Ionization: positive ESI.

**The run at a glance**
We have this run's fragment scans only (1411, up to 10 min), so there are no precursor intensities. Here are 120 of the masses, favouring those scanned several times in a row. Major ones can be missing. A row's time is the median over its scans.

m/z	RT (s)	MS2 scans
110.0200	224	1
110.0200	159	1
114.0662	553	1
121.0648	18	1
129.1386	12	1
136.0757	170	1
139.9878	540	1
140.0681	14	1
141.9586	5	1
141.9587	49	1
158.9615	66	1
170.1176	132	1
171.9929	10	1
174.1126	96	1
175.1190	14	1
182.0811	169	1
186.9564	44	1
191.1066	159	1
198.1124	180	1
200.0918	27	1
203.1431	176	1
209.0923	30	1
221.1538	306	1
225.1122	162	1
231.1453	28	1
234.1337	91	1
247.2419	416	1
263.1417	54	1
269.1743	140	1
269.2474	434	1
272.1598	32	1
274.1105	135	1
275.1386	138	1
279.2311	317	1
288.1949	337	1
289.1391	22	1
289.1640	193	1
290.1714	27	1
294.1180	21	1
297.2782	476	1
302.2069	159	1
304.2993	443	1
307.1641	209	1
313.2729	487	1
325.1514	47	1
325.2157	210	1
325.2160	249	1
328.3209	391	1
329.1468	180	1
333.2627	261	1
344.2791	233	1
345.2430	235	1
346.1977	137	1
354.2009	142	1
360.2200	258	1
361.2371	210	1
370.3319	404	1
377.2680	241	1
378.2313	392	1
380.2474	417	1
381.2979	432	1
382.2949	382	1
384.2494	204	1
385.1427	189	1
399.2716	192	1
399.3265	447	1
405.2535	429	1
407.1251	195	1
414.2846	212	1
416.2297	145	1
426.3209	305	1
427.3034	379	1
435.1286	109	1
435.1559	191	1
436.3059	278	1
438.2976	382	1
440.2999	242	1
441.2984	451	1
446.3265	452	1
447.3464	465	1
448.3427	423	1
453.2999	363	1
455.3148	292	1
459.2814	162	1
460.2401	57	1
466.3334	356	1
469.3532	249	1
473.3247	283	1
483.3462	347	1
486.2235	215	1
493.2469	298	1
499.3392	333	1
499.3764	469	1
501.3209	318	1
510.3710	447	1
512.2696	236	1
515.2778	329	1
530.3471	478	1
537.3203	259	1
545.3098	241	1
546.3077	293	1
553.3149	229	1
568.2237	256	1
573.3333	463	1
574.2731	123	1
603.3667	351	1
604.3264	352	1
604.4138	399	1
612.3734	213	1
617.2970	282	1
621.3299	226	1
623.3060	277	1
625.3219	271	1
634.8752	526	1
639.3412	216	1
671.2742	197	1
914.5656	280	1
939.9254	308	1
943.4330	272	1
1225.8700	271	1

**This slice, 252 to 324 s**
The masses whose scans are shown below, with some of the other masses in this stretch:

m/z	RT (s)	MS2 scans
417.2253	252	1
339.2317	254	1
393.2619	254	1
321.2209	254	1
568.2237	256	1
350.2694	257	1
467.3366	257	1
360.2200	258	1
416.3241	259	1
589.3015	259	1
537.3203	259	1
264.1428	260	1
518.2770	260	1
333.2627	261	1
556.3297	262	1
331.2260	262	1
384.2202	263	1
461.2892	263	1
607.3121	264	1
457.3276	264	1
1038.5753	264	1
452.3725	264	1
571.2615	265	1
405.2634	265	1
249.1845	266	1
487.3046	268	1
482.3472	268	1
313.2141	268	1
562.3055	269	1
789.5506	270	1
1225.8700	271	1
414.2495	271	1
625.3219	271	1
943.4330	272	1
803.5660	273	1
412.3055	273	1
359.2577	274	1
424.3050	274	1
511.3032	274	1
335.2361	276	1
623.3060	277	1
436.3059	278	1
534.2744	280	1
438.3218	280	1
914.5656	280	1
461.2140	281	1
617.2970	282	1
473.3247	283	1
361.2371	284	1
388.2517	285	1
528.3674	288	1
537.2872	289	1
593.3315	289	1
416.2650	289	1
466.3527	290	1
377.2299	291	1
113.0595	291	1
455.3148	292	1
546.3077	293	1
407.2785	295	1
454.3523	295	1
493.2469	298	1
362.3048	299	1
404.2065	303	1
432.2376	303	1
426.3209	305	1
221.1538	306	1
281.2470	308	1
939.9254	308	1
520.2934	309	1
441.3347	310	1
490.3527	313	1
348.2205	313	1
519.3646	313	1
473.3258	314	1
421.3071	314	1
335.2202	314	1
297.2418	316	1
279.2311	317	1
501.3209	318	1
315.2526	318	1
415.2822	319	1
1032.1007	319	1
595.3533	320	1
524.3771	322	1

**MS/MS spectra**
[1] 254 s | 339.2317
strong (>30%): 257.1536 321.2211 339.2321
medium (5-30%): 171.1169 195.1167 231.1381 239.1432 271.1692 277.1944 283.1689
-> Best ion formula, uncertain: C23H31O2+.
Assigned peaks: m/z 171.1169 C13H15+; m/z 195.1167 C15H15+; m/z 231.1381 C15H19O2+; m/z 239.1432 C17H19O+; m/z 257.1536 C17H21O2+ (C6H10 lost); m/z 271.1692 C18H23O2+ (C5H8 lost); m/z 277.1944 C21H25+ (C2H6O2 lost); m/z 283.1689 C19H23O2+ (C4H8 lost); m/z 321.2211 C23H29O+ (H2O lost); m/z 339.2321 precursor

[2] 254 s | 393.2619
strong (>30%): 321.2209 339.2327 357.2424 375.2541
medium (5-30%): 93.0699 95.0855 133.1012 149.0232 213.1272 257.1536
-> Ion formula C23H37O5+; adduct and structure open.
Assigned peaks: m/z 93.0699 C7H9+; m/z 95.0855 C7H11+; m/z 133.1012 C10H13+; m/z 149.0232 C8H5O3+; m/z 213.1272 C15H17O+; m/z 321.2209 C23H29O+; m/z 339.2327 C23H31O2+ (3 H2O lost); m/z 357.2424 C23H33O3+ (2 H2O lost); m/z 375.2541 C23H35O4+ (H2O lost)

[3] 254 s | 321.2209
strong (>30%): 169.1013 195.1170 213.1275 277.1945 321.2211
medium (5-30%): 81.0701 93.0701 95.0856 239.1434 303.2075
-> Best ion formula, uncertain: C23H29O+.
Assigned peaks: m/z 81.0701 C6H9+; m/z 93.0701 C7H9+; m/z 95.0856 C7H11+; m/z 169.1013 C13H13+; m/z 195.1170 C15H15+; m/z 213.1275 C15H17O+; m/z 239.1434 C17H19O+ (C6H10 lost); m/z 277.1945 C21H25+ (C2H4O lost); m/z 321.2211 precursor

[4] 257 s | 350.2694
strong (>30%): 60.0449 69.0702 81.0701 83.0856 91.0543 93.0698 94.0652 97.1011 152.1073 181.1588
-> Ion formula C21H36NO3+; adduct and structure open.
Assigned peaks: m/z 60.0449 C2H6NO+; m/z 69.0702 C5H9+; m/z 81.0701 C6H9+; m/z 83.0856 C6H11+; m/z 91.0543 C7H7+; m/z 93.0698 C7H9+; m/z 94.0652 C6H8N+; m/z 97.1011 C7H13+; m/z 152.1073 C9H14NO+; m/z 181.1588 C12H21O+

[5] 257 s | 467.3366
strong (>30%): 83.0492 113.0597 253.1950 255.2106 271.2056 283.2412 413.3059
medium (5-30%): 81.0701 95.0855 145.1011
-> C27H47O6+; most likely C27H46O6 as [M+H]+. No structure assigned.
Assigned peaks: m/z 81.0701 C6H9+; m/z 83.0492 C5H7O+; m/z 95.0855 C7H11+; m/z 113.0597 C6H9O2+; m/z 145.1011 C11H13+; m/z 253.1950 C19H25+; m/z 255.2106 C19H27+; m/z 413.3059 C27H41O3+ (3 H2O lost)

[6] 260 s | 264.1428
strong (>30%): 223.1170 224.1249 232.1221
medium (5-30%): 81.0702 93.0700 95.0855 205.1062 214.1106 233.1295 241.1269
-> Small ions: 95.0855 C7H11+, 93.0700 C7H9+, 81.0702 C6H9+. No formula scored well. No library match.

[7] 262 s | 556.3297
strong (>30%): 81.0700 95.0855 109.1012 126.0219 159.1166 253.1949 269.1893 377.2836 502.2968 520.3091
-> C29H50NO7S+; most likely C29H49NO7S as [M+H]+. No structure assigned. Class: Steroids and steroid derivatives.
Assigned peaks: m/z 81.0700 C6H9+; m/z 95.0855 C7H11+; m/z 109.1012 C8H13+; m/z 126.0219 C2H8NO3S+; m/z 159.1166 C12H15+; m/z 253.1949 C19H25+; m/z 269.1893 C19H25O+; m/z 377.2836 C27H37O+; m/z 520.3091 C29H46NO5S+ (2 H2O lost)

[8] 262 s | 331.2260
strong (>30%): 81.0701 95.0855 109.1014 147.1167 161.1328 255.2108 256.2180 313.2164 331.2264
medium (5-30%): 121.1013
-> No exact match. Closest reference: Androsterone, CC12CCC3C(CCC4CC(O)CCC43C)C1CCC2=O ([M+H-H2O]+ 273.2213), shifted by +58.0055 (+C2H2O2). That gives C21H31O3+. Treat the relationship as a lead only.
Assigned peaks: m/z 81.0701 C6H9+; m/z 95.0855 C7H11+; m/z 109.1014 C8H13+; m/z 121.1013 C9H13+; m/z 147.1167 C11H15+; m/z 161.1328 C12H17+; m/z 255.2108 C19H27+ (C2H4O3 lost); m/z 313.2164 C21H29O2+ (H2O lost); m/z 331.2264 precursor

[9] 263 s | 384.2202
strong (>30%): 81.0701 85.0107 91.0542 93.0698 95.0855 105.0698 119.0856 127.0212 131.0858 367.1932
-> Best ion formula, uncertain: C20H34NO4S+.
Assigned peaks: m/z 81.0701 C6H9+; m/z 85.0107 C4H5S+; m/z 91.0542 C7H7+; m/z 93.0698 C7H9+; m/z 95.0855 C7H11+; m/z 105.0698 C8H9+; m/z 119.0856 C9H11+; m/z 127.0212 C6H7OS+; m/z 131.0858 C10H11+; m/z 367.1932 C20H31O4S+ (NH3 lost)

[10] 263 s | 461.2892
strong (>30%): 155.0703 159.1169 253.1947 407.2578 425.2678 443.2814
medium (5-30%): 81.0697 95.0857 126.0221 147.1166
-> Ion formula C27H41O6+; adduct and structure open.
Assigned peaks: m/z 81.0697 C6H9+; m/z 95.0857 C7H11+; m/z 147.1166 C11H15+; m/z 155.0703 C8H11O3+; m/z 159.1169 C12H15+; m/z 253.1947 C19H25+; m/z 407.2578 C27H35O3+ (3 H2O lost); m/z 425.2678 C27H37O4+ (2 H2O lost); m/z 443.2814 C27H39O5+ (H2O lost)

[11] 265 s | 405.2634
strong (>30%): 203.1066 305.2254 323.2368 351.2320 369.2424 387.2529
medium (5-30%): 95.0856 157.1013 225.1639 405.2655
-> Tentative: 3a-7,12-diketo-cholanic-acid (C24H36O5, [M+H]+), CC(CCC(=O)O)C1CCC2C3C(=O)CC4CC(O)CCC4(C)C3CC(=O)C12C, or a close isomer.
Assigned peaks: m/z 95.0856 C7H11+; m/z 157.1013 C12H13+; m/z 305.2254 C23H29+; m/z 323.2368 C23H31O+; m/z 351.2320 C24H31O2+ (3 H2O lost); m/z 369.2424 C24H33O3+ (2 H2O lost); m/z 387.2529 C24H35O4+ (H2O lost); m/z 405.2655 precursor

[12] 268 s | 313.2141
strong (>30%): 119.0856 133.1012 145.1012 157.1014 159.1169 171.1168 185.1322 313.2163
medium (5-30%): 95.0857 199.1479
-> Best ion formula, uncertain: C21H29O2+.
Assigned peaks: m/z 95.0857 C7H11+; m/z 119.0856 C9H11+; m/z 133.1012 C10H13+; m/z 145.1012 C11H13+; m/z 157.1014 C12H13+; m/z 159.1169 C12H15+; m/z 171.1168 C13H15+; m/z 185.1322 C14H17+; m/z 199.1479 C15H19+; m/z 313.2163 precursor

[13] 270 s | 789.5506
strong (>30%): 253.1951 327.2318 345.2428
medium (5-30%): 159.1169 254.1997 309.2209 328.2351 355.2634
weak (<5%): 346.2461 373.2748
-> Best ion formula, uncertain: C46H77O10+. This scan alone may not settle the call.
Assigned peaks: m/z 159.1169 C12H15+; m/z 253.1951 C19H25+; m/z 309.2209 C22H29O+; m/z 327.2318 C22H31O2+; m/z 345.2428 C22H33O3+; m/z 355.2634 C24H35O2+; m/z 373.2748 C24H37O3+

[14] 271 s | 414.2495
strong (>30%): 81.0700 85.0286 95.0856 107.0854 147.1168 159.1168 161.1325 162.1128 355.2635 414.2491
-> C21H36NO7+; most likely C21H35NO7 as [M+H]+. No structure assigned.
Assigned peaks: m/z 81.0700 C6H9+; m/z 85.0286 C4H5O2+; m/z 95.0856 C7H11+; m/z 107.0854 C8H11+; m/z 147.1168 C11H15+; m/z 159.1168 C12H15+; m/z 161.1325 C12H17+; m/z 162.1128 C7H16NO3+; m/z 414.2491 precursor

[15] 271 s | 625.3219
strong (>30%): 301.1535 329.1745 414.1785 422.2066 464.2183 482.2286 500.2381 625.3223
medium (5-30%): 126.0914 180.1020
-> C33H45N4O8+; most likely C33H44N4O8 as [M+H]+. No structure assigned.
Assigned peaks: m/z 126.0914 C7H12NO+; m/z 180.1020 C10H14NO2+; m/z 301.1535 C17H21N2O3+; m/z 329.1745 C20H25O4+; m/z 414.1785 C22H26N2O6+•; m/z 422.2066 C24H28N3O4+; m/z 464.2183 C26H30N3O5+; m/z 482.2286 C26H32N3O6+; m/z 500.2381 C26H34N3O7+; m/z 625.3223 precursor

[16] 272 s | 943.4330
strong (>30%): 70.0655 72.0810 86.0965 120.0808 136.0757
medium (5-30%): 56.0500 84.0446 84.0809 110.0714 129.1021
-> Small ions: 136.0757 C8H10NO+, 120.0808 C8H10N+, 86.0965 C5H12N+, 84.0809 C5H10N+, 84.0446 C4H6NO+, 72.0810 C4H10N+, 70.0655 C4H8N+, 56.0500 C3H6N+. No formula scored well. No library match.

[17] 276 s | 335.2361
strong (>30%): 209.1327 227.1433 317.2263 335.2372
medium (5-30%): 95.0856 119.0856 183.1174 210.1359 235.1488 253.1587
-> Best ion formula, uncertain: C24H31O+.
Assigned peaks: m/z 95.0856 C7H11+; m/z 119.0856 C9H11+; m/z 183.1174 C14H15+; m/z 209.1327 C16H17+; m/z 227.1433 C16H19O+; m/z 235.1488 C18H19+; m/z 253.1587 C18H21O+ (C6H10 lost); m/z 317.2263 C24H29+ (H2O lost); m/z 335.2372 precursor

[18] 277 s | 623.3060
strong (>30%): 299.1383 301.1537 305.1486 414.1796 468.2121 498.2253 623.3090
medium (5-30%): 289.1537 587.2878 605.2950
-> C33H43N4O8+; most likely C33H42N4O8 as [M+H]+. No structure assigned.
Assigned peaks: m/z 289.1537 C16H21N2O3+; m/z 299.1383 C17H19N2O3+; m/z 301.1537 C17H21N2O3+; m/z 305.1486 C16H21N2O4+; m/z 468.2121 C25H30N3O6+; m/z 587.2878 C33H39N4O6+ (2 H2O lost); m/z 605.2950 C33H41N4O7+ (H2O lost); m/z 623.3090 precursor

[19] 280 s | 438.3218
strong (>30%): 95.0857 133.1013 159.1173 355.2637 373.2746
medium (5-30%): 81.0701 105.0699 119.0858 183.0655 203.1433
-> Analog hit: 12-Ketolithocholic acid | CC(CCC(=O)O)C1CCC2C3CCC4CC(O)CCC4(C)C3CC(=O)C12C | [M+NH4]+ | delta +30.0106 | +CH2O. Formula C25H40O5, [M+NH4]+. Treat the relationship as a lead only.
Assigned peaks: m/z 81.0701 C6H9+; m/z 95.0857 C7H11+; m/z 105.0699 C8H9+; m/z 119.0858 C9H11+; m/z 133.1013 C10H13+; m/z 159.1173 C12H15+; m/z 203.1433 C14H19O+; m/z 355.2637 C24H35O2+; m/z 373.2746 C24H37O3+

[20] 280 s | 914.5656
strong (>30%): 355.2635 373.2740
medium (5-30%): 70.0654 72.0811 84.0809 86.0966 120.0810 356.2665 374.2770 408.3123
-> Small ions: 120.0810 C8H10N+, 86.0966 C5H12N+, 84.0809 C5H10N+, 72.0811 C4H10N+, 70.0654 C4H8N+. No formula scored well. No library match.

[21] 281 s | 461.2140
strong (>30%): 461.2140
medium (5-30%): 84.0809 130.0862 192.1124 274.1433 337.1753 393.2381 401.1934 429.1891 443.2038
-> Formula C21H28N6O6 ([M+H]+), rings plus double bonds: 11. No structure assigned.
Assigned peaks: m/z 84.0809 C5H10N+; m/z 130.0862 C6H12NO2+; m/z 192.1124 C10H14N3O+; m/z 274.1433 C16H20NO3+; m/z 337.1753 C17H25N2O5+; m/z 401.1934 C19H25N6O4+ (C2H4O2 lost); m/z 429.1891 C20H25N6O5+ (CH4O lost); m/z 443.2038 C21H27N6O5+ (H2O lost); m/z 461.2140 precursor

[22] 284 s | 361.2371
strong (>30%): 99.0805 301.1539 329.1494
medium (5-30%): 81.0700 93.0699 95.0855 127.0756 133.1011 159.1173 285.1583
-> C22H33O4+; most likely C22H32O4 as [M+H]+. No structure assigned.
Assigned peaks: m/z 81.0700 C6H9+; m/z 93.0699 C7H9+; m/z 95.0855 C7H11+; m/z 99.0805 C6H11O+; m/z 127.0756 C7H11O2+; m/z 133.1011 C10H13+; m/z 159.1173 C12H15+
Ranked candidates for C22H32O4 [M+H]+: Iloprost, CC#CCC(C)C(O)C=CC1C(O)CC2CC(=CCCCC(=O)O)CC21 (0.20); not listed (0.80)

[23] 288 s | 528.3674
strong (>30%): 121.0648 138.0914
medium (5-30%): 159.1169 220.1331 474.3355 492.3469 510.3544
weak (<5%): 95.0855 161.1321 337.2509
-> C32H50NO5+; most likely C32H49NO5 as [M+H]+. No structure assigned.
Assigned peaks: m/z 95.0855 C7H11+; m/z 121.0648 C8H9O+; m/z 138.0914 C8H12NO+; m/z 159.1169 C12H15+; m/z 161.1321 C12H17+; m/z 220.1331 C13H18NO2+; m/z 474.3355 C32H44NO2+ (3 H2O lost); m/z 492.3469 C32H46NO3+ (2 H2O lost)
Ranked candidates for C32H49NO5 [M+H]+: CC(CCC(=O)NCCc1ccc(O)cc1)C1CCC2C3C(O)C(O)C4CC(O)CCC4(C)C3CCC12C (in silico) (0.21); not listed (0.79)

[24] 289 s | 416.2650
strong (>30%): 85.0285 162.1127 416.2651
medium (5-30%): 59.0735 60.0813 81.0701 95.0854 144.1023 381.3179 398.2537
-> C21H38NO7+; most likely C21H37NO7 as [M+H]+. No structure assigned.
Assigned peaks: m/z 60.0813 C3H10N+; m/z 81.0701 C6H9+; m/z 85.0285 C4H5O2+; m/z 95.0854 C7H11+; m/z 144.1023 C7H14NO2+; m/z 162.1127 C7H16NO3+; m/z 398.2537 C21H36NO6+ (H2O lost); m/z 416.2651 precursor

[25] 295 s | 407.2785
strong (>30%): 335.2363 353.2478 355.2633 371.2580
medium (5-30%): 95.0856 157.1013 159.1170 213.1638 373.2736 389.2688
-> C24H38O5, [M+H]+: CC(CCC(=O)O)C1CCC2C3C(=O)C(O)C4CC(O)CCC4(C)C3CCC12C or an isomer (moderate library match). Ambiguous: 3-alpha-7-beta-12-keto (CC(CCC(=O)O)C1CCC2C3C(O)CC4CC(O)CCC4(C)C3CC(=O)C12C) fits too.
Assigned peaks: m/z 95.0856 C7H11+; m/z 157.1013 C12H13+; m/z 159.1170 C12H15+; m/z 335.2363 C24H31O+; m/z 353.2478 C24H33O2+ (3 H2O lost); m/z 371.2580 C24H35O3+ (2 H2O lost); m/z 389.2688 C24H37O4+ (H2O lost)

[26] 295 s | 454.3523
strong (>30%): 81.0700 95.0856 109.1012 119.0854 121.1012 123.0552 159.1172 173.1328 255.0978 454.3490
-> C26H48NO5+; most likely C26H44O5 as [M+NH4]+. No structure assigned.
Assigned peaks: m/z 81.0700 C6H9+; m/z 95.0856 C7H11+; m/z 109.1012 C8H13+; m/z 119.0854 C9H11+; m/z 121.1012 C9H13+; m/z 159.1172 C12H15+; m/z 173.1328 C13H17+; m/z 454.3490 precursor

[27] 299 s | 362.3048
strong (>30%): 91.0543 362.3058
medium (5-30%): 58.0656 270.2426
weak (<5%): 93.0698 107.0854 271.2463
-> Ion formula C23H40NO2+; adduct and structure open.
Assigned peaks: m/z 58.0656 C3H8N+; m/z 91.0543 C7H7+; m/z 270.2426 C16H32NO2+ (C7H8 lost); m/z 362.3058 precursor

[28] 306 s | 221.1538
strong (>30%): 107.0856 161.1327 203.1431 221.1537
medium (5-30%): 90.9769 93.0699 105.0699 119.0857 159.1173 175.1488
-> Ion formula C14H21O2+; adduct and structure open.
Assigned peaks: m/z 93.0699 C7H9+; m/z 105.0699 C8H9+; m/z 107.0856 C8H11+; m/z 119.0857 C9H11+; m/z 159.1173 C12H15+ (C2H6O2 lost); m/z 161.1327 C12H17+ (C2H4O2 lost); m/z 175.1488 C13H19+ (CH2O2 lost); m/z 203.1431 C14H19O+ (H2O lost); m/z 221.1537 precursor

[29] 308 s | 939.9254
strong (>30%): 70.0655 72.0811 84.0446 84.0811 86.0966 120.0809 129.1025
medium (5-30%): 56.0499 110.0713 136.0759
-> Small ions: 136.0759 C8H10NO+, 129.1025 C6H13N2O+, 120.0809 C8H10N+, 110.0713 C5H8N3+, 86.0966 C5H12N+, 84.0811 C5H10N+, 84.0446 C4H6NO+, 72.0811 C4H10N+, 70.0655 C4H8N+, 56.0499 C3H6N+. No formula scored well. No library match.

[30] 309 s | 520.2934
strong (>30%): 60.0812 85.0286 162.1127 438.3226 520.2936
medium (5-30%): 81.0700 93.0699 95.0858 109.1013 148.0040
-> Small ions: 162.1127 C7H16NO3+, 109.1013 C8H13+, 95.0858 C7H11+, 93.0699 C7H9+, 85.0286 C4H5O2+, 81.0700 C6H9+, 60.0812 C3H10N+. No formula scored well. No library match.

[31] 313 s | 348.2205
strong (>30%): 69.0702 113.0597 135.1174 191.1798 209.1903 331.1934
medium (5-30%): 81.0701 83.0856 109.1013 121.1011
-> Best ion formula, uncertain: C17H34NO4S+.
Assigned peaks: m/z 69.0702 C5H9+; m/z 81.0701 C6H9+; m/z 83.0856 C6H11+; m/z 109.1013 C8H13+; m/z 113.0597 C6H9O2+; m/z 121.1011 C9H13+; m/z 135.1174 C10H15+; m/z 191.1798 C14H23+; m/z 209.1903 C14H25O+; m/z 331.1934 C17H31O4S+ (NH3 lost)

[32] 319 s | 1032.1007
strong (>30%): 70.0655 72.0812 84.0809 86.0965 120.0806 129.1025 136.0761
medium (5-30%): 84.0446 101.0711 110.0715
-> Small ions: 136.0761 C8H10NO+, 129.1025 C6H13N2O+, 120.0806 C8H10N+, 101.0711 C4H9N2O+, 86.0965 C5H12N+, 84.0809 C5H10N+, 84.0446 C4H6NO+, 72.0812 C4H10N+, 70.0655 C4H8N+. No formula scored well. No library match.

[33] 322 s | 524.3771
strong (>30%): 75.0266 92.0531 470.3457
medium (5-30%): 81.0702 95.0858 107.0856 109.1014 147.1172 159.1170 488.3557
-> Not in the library, but it fragments like a known compound (CSCCNC1CCC2(C)C(C1)CC(O)C1C2CC(O)C2(C)C(C(C)CCC(=O)O)CCC12) offset by +42.0470 = +C3H6. Ion C30H54NO4S+, neutral C30H53NO4S. The link is tentative.
Assigned peaks: m/z 75.0266 C3H7S+; m/z 81.0702 C6H9+; m/z 92.0531 C3H10NS+; m/z 95.0858 C7H11+; m/z 107.0856 C8H11+; m/z 109.1014 C8H13+; m/z 147.1172 C11H15+; m/z 159.1170 C12H15+; m/z 488.3557 C30H50NO2S+ (2 H2O lost)

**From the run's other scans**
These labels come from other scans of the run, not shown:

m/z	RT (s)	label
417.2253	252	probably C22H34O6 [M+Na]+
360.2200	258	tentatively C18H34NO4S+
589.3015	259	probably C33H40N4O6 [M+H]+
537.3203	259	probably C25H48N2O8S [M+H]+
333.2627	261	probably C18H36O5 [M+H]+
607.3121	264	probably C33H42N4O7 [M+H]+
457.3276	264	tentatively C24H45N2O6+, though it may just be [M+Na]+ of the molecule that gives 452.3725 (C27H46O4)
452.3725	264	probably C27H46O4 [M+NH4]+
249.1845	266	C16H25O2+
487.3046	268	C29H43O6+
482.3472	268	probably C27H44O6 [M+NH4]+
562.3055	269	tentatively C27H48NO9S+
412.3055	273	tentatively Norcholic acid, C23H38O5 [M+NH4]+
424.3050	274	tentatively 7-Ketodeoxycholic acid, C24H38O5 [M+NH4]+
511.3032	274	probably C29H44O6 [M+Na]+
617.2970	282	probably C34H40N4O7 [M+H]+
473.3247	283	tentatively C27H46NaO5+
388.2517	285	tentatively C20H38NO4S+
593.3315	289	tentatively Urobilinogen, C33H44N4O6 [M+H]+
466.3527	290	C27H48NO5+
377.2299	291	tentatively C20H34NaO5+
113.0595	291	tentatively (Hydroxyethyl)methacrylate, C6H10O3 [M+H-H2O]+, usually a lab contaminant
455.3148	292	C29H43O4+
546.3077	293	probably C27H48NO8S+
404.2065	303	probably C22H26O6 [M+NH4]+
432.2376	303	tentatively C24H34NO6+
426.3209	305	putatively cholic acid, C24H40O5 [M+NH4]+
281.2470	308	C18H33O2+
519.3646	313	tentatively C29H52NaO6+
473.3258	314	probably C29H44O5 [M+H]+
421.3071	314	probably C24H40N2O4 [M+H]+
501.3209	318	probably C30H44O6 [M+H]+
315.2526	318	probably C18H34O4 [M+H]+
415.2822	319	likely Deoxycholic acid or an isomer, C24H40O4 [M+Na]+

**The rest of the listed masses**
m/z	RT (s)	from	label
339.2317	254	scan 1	tentatively C23H31O2+
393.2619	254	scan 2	C23H37O5+
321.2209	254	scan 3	tentatively C23H29O+
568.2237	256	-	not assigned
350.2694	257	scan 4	C21H36NO3+
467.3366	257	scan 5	probably C27H46O6 [M+H]+
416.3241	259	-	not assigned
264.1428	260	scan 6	not assigned
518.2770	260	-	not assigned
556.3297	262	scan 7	probably C29H49NO7S [M+H]+
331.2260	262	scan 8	C21H31O3+
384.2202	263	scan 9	tentatively C20H34NO4S+
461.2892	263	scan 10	C27H41O6+
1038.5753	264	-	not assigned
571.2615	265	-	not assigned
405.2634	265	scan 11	tentatively 3a-7,12-diketo-cholanic-acid or an isomer, C24H36O5 [M+H]+
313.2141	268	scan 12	tentatively C21H29O2+
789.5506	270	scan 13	tentatively C46H77O10+
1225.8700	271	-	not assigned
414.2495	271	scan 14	probably C21H35NO7 [M+H]+
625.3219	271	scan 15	probably C33H44N4O8 [M+H]+
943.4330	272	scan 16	not assigned
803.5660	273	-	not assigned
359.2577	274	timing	probably [M+H-2H2O]+ of the molecule that gives 412.3055 (tentatively Norcholic acid)
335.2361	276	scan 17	tentatively C24H31O+
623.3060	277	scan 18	probably C33H42N4O8 [M+H]+
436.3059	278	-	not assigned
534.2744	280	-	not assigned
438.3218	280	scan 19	probably C25H40O5 [M+NH4]+
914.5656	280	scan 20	not assigned
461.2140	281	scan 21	probably C21H28N6O6 [M+H]+
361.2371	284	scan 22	probably C22H32O4 [M+H]+
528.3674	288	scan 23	probably C32H49NO5 [M+H]+
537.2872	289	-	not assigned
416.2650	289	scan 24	probably C21H37NO7 [M+H]+
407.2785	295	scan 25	tentatively CC(CCC(=O)O)C1CCC2C3C(=O)C(O)C4CC(O)CCC4(C)C3CCC12C or an isomer, C24H38O5 [M+H]+
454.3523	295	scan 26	probably C26H44O5 [M+NH4]+
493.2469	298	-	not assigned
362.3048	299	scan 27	C23H40NO2+
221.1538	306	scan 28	C14H21O2+
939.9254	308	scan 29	not assigned
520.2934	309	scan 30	not assigned
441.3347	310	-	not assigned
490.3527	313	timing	probably [M+NH4]+ of the molecule that gives 473.3258 (C29H44O5)
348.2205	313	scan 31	tentatively C17H34NO4S+
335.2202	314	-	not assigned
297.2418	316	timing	probably [M+H-H2O]+ of the molecule that gives 315.2526 (C18H34O4)
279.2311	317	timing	probably [M+H-2H2O]+ of the molecule that gives 315.2526 (C18H34O4)
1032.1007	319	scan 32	not assigned
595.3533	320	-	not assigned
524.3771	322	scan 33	C30H54NO4S+

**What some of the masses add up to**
- At 273 s, 2 masses probably come from one molecule, tentatively Norcholic acid (C23H38O5): 412.3055 [M+NH4]+ and 359.2577 [M+H-2H2O]+.
- At 314 s, 2 masses probably come from one molecule, C29H44O5: 473.3258 [M+H]+ and 490.3527 [M+NH4]+.
- At 318 s, 3 masses probably come from one molecule, C18H34O4: 315.2526 [M+H]+, 297.2418 [M+H-H2O]+ and 279.2311 [M+H-2H2O]+.